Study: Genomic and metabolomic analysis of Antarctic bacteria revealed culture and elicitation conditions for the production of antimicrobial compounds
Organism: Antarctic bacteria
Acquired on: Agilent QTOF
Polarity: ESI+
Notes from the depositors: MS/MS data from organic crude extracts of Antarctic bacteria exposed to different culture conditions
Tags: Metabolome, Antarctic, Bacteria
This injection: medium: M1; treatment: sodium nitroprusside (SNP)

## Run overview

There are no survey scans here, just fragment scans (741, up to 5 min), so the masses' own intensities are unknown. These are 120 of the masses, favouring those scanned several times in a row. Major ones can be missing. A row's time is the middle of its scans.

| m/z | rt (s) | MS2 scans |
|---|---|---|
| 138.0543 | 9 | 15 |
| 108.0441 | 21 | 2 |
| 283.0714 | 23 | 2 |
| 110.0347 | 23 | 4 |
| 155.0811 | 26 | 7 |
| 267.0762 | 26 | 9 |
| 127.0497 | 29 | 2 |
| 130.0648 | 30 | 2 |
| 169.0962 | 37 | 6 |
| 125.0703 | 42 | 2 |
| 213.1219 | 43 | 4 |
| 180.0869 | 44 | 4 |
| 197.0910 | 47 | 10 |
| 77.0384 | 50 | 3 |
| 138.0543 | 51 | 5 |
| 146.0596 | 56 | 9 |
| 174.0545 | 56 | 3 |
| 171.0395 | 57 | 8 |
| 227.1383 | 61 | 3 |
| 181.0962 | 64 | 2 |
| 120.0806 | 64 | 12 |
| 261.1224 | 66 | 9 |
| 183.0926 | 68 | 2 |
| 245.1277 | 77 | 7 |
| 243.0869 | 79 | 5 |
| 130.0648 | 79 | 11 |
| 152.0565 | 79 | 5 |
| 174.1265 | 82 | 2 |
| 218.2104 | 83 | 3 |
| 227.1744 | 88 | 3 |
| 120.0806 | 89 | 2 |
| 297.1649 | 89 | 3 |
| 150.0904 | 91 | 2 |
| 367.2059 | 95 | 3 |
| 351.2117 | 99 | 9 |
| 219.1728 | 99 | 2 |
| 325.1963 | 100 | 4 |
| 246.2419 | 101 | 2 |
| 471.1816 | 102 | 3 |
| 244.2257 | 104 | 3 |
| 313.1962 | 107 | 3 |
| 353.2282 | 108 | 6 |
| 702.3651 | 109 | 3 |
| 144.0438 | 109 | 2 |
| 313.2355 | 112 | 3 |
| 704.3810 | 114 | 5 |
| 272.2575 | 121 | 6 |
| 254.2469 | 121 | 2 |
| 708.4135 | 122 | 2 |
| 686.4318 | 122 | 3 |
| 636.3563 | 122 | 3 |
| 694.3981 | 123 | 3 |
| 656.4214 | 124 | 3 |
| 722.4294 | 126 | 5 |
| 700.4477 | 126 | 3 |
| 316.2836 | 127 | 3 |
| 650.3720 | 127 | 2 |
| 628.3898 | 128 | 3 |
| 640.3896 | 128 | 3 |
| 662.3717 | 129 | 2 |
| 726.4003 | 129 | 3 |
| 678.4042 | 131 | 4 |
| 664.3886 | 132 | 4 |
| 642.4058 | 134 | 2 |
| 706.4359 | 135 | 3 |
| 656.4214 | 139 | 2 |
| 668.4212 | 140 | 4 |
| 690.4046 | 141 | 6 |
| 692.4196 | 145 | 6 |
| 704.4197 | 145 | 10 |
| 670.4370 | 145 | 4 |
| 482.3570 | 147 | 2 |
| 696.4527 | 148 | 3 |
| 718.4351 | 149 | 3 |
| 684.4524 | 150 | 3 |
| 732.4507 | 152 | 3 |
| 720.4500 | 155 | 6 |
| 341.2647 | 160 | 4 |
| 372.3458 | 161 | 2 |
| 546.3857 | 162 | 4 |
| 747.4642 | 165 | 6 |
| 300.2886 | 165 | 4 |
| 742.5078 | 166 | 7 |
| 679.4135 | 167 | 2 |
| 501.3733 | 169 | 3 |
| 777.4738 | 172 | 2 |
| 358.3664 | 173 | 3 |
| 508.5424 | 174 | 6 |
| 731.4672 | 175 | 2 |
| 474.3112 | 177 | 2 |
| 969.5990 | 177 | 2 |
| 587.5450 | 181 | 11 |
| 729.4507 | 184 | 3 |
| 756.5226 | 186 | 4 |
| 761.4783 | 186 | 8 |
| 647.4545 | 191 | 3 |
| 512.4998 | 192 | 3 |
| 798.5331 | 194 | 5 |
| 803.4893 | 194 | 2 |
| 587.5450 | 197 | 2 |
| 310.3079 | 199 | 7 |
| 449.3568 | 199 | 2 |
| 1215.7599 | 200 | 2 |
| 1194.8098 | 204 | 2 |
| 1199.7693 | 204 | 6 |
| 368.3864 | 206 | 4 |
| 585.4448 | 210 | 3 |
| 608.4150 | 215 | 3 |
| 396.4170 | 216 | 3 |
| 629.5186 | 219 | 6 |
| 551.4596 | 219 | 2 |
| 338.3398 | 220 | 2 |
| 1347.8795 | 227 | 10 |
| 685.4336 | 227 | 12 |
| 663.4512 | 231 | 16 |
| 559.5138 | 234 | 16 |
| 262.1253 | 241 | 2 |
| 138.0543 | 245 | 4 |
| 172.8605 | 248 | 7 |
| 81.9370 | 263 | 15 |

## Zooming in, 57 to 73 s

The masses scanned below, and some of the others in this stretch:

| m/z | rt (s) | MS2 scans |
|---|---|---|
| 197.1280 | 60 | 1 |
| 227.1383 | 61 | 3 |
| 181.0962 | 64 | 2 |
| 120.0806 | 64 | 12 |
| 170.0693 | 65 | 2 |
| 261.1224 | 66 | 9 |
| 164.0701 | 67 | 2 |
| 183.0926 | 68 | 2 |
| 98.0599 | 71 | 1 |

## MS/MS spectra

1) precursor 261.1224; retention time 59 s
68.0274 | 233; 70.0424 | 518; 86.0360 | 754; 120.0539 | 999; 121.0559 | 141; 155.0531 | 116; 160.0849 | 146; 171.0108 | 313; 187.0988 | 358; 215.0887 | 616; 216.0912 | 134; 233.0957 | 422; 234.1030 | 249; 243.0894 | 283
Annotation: Ion formula probably C14H17N2O3+. (p = 0.59)

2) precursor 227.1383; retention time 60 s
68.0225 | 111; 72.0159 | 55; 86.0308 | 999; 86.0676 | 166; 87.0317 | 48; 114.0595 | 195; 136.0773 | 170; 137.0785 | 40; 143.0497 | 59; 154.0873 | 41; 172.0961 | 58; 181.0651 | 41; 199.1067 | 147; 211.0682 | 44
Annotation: Ion formula probably C11H19N2O3+. A better scan would help confirm this. Much of the strong signal is not assigned to this ion.

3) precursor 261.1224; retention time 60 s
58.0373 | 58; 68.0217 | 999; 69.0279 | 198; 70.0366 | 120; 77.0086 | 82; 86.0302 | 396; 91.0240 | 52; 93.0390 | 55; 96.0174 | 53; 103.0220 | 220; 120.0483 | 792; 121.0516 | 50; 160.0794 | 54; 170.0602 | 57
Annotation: The ion is C14H17N2O3+. A better scan would help confirm this. Much of the strong signal is not assigned to this ion.

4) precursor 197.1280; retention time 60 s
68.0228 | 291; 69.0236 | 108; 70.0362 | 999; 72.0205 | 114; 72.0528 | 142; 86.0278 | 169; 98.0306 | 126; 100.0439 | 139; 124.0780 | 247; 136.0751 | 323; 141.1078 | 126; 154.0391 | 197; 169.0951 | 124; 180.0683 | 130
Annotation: The ion is C10H17N2O2+. A better scan would help confirm this. Much of the strong signal is not assigned to this ion.

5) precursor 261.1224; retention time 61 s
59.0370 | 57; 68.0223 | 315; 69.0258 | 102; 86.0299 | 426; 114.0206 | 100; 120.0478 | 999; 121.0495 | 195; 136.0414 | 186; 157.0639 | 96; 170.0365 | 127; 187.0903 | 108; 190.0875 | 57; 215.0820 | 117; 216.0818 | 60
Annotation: The ion is C14H17N2O3+. A better scan would help confirm this. Much of the strong signal is not assigned to this ion.

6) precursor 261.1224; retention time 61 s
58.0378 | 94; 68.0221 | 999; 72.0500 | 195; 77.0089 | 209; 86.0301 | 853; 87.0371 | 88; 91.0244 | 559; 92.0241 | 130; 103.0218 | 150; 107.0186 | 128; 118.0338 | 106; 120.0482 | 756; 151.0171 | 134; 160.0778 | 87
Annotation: The ion is C14H17N2O3+. A better scan would help confirm this. Much of the strong signal is not assigned to this ion.

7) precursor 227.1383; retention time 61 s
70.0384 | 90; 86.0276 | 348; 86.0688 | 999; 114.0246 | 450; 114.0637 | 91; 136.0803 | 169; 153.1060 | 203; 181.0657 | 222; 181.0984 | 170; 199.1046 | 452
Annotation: Ion formula probably C11H19N2O3+. A better scan would help confirm this.

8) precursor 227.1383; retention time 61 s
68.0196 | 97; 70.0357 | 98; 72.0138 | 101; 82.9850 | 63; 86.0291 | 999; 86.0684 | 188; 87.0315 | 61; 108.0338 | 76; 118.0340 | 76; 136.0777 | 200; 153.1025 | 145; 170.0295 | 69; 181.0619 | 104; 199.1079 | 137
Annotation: Ion formula probably C11H19N2O3+. A better scan would help confirm this. Much of the strong signal is not assigned to this ion.

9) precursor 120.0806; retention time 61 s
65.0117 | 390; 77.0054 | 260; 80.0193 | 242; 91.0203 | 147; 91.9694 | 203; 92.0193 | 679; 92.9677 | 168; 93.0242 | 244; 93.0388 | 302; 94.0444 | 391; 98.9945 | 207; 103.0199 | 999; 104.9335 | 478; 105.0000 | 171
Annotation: Ion formula probably C8H10N+. A better scan would help confirm this.

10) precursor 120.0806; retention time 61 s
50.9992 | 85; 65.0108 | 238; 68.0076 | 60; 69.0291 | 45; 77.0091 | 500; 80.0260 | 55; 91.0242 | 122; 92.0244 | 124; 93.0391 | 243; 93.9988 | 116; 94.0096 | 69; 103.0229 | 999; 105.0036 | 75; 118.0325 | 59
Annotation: Ion formula probably C8H10N+. Much of the strong signal is not assigned to this ion.

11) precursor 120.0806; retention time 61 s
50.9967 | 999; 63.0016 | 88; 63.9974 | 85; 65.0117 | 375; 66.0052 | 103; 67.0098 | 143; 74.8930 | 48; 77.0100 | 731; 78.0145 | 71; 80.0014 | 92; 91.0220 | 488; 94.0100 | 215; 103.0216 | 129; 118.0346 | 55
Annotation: Ion formula probably C8H10N+. A better scan would help confirm this. Much of the strong signal is not assigned to this ion.

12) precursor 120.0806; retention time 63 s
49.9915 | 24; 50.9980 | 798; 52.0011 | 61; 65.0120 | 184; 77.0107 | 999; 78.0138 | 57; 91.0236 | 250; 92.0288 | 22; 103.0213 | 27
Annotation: Ion formula probably C8H10N+. A better scan would help confirm this. Much of the strong signal is not assigned to this ion.

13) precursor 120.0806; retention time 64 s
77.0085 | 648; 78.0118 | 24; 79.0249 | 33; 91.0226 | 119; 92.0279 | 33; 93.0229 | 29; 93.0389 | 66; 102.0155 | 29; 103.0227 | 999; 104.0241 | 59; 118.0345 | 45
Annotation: Ion formula probably C8H10N+. Much of the strong signal is not assigned to this ion.

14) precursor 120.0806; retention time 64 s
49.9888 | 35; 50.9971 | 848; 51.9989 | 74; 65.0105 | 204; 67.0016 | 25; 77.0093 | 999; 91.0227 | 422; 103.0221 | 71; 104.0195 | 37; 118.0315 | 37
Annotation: Ion formula probably C8H10N+. A better scan would help confirm this. Much of the strong signal is not assigned to this ion.

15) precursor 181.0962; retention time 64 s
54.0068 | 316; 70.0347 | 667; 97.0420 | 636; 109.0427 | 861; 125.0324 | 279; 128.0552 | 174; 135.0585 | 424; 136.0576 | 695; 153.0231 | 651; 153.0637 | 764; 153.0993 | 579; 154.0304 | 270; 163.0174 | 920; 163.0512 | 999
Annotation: The ion is C9H13N2O2+. A better scan would help confirm this.

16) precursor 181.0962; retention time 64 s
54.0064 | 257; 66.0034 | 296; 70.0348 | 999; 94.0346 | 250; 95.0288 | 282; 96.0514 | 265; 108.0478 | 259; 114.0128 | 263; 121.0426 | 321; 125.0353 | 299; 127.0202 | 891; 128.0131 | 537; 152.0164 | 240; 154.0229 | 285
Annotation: The ion is C9H13N2O2+. A better scan would help confirm this. Much of the strong signal is not assigned to this ion.

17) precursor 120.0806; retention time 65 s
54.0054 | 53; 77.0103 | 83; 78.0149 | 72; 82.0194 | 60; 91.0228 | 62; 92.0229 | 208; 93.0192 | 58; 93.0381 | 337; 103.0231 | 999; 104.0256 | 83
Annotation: Ion formula probably C8H10N+.

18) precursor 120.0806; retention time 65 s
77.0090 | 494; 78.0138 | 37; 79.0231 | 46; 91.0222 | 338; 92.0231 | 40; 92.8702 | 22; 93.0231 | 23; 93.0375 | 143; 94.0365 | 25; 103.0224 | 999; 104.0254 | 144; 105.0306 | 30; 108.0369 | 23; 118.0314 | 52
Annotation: Ion formula probably C8H10N+. Much of the strong signal is not assigned to this ion.

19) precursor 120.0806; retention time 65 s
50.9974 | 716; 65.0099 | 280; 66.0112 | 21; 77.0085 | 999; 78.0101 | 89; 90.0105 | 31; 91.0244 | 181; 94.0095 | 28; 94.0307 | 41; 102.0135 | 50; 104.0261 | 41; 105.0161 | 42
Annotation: Ion formula probably C8H10N+. A better scan would help confirm this. Much of the strong signal is not assigned to this ion.

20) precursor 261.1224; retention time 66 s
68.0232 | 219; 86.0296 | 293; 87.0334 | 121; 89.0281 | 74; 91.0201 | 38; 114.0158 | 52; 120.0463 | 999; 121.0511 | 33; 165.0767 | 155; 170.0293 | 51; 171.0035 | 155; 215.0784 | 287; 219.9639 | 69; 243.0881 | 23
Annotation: Ion formula probably C14H17N2O3+. A better scan would help confirm this.

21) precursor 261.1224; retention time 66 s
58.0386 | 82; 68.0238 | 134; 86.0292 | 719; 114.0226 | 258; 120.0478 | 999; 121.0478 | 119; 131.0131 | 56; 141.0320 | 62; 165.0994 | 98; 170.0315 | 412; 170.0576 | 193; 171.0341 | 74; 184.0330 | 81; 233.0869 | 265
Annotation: The ion is C14H17N2O3+. A better scan would help confirm this. Much of the strong signal is not assigned to this ion.

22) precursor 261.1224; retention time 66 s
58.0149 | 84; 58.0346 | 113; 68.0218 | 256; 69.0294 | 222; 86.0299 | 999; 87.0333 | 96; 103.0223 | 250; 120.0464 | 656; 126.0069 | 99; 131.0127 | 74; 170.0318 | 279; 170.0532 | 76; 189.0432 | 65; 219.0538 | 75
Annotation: The ion is C14H17N2O3+. A better scan would help confirm this. Much of the strong signal is not assigned to this ion.

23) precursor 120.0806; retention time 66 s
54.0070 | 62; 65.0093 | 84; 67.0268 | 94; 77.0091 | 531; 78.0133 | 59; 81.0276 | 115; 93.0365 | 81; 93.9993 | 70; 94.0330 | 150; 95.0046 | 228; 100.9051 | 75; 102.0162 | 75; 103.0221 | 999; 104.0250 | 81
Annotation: Ion formula probably C8H10N+. Much of the strong signal is not assigned to this ion.

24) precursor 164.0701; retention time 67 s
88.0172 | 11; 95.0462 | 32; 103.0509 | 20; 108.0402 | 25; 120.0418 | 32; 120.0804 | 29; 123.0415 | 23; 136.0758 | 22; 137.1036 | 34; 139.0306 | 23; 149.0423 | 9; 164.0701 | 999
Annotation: Ion formula probably C9H10NO2+.

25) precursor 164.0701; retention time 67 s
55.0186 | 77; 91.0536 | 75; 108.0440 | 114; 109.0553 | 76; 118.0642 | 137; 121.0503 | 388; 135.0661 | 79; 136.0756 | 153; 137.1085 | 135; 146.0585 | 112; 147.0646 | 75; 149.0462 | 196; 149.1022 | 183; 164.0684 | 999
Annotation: The ion is C9H10NO2+. (p = 0.98).
Fragment ions: 55.0186: C3H3O+; 91.0536: C7H7+; 108.0440: C6H6NO+; 118.0642: C8H8N+; 136.0756: C8H10NO+; 146.0585: C9H8NO+; 164.0684: precursor

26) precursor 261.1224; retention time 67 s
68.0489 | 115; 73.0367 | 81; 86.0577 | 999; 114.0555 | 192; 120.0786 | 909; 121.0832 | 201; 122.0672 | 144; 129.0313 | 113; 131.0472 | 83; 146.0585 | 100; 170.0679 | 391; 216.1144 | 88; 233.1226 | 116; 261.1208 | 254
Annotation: Tentatively cyclo(Phe-4-Hyp), O=C1C(Cc2ccccc2)N=C(O)C2CC(O)CN12 (C14H16N2O3, [M+H]+). (p = 0.67). Class: Carboxylic acids and derivatives.
Fragment ions: 68.0489: C4H6N+; 114.0555: C5H8NO2+; 131.0472: C9H7O+; 146.0585: C9H8NO+; 261.1208: precursor
Chance of each structure for C14H16N2O3 [M+H]+: cyclo(Phe-4-Hyp), O=C1C(Cc2ccccc2)N=C(O)C2CC(O)CN12 0.67; cyclo(-L-Phe-D-6-Hyp), O=C1C(Cc2ccccc2)N=C(O)C2(O)CCCN12 0.10; other 0.23

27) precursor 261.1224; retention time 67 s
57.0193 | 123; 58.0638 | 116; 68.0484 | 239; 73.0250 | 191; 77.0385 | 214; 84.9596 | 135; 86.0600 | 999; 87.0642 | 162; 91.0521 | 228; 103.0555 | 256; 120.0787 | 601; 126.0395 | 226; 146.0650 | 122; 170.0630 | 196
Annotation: Likely formula C14H16N2O3 ([M+H]+, ion C14H17N2O3+). (p = 0.84).
Fragment ions: 58.0638: C3H8N+; 68.0484: C4H6N+; 77.0385: C6H5+; 86.0600: C4H8NO+; 103.0555: C8H7+
Chance of each structure for C14H16N2O3 [M+H]+: O=C1NC(Cc2ccccc2)C(=O)N2CCC(O)C12 0.14; 3S-hydroxylcyclo(S-Pro-S-Phe), O=C1NC(Cc2ccccc2)C(=O)N2C(O)CCC12 0.06; cyclo(-L-Phe-D-6-Hyp), O=C1C(Cc2ccccc2)N=C(O)C2(O)CCCN12 0.04; other 0.76

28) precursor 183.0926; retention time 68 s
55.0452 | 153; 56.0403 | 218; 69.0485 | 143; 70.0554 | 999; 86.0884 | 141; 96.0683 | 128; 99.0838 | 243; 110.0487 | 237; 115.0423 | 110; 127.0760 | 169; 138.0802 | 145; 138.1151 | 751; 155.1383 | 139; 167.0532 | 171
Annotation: Ion formula probably C12H11N2+. A better scan would help confirm this.

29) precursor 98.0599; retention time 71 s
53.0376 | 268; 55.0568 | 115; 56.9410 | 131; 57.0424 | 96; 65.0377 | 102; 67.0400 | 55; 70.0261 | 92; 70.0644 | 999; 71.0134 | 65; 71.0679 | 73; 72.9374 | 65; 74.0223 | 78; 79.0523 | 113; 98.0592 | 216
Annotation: Likely formula C5H7NO ([M+H]+, ion C5H8NO+). A better scan would help confirm this. (p = 0.82).
Fragment ions: 53.0376: C4H5+; 70.0644: C4H8N+; 98.0592: precursor
Chance of each structure: 3,4-dihydro-2H-pyrrole-5-carbaldehyde, O=CC1=NCCC1 as [M+H]+ 0.11; Proline, O=C(O)C1CCCN1 as [M+H-H2O]+ 0.06; 5-methyl-6H-1,3-oxazine, CC1=CN=COC1 as [M+H]+ 0.03; other 0.80

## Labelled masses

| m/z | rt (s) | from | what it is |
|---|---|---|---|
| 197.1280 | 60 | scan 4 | probably C10H17N2O2+ (the spectrum may be mixed) |
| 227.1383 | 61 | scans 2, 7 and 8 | tentatively C11H19N2O3+ (the spectrum may be mixed) |
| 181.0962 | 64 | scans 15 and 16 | probably C9H13N2O2+ |
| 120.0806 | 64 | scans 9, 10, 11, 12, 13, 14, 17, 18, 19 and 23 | tentatively C8H10N+ |
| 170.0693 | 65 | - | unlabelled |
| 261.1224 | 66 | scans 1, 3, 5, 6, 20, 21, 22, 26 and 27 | tentatively cyclo(Phe-4-Hyp), C14H16N2O3 [M+H]+ |
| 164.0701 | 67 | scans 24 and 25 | tentatively C9H10NO2+ |
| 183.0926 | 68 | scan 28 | tentatively C12H11N2+ |
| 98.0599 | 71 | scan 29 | probably C5H7NO [M+H]+ |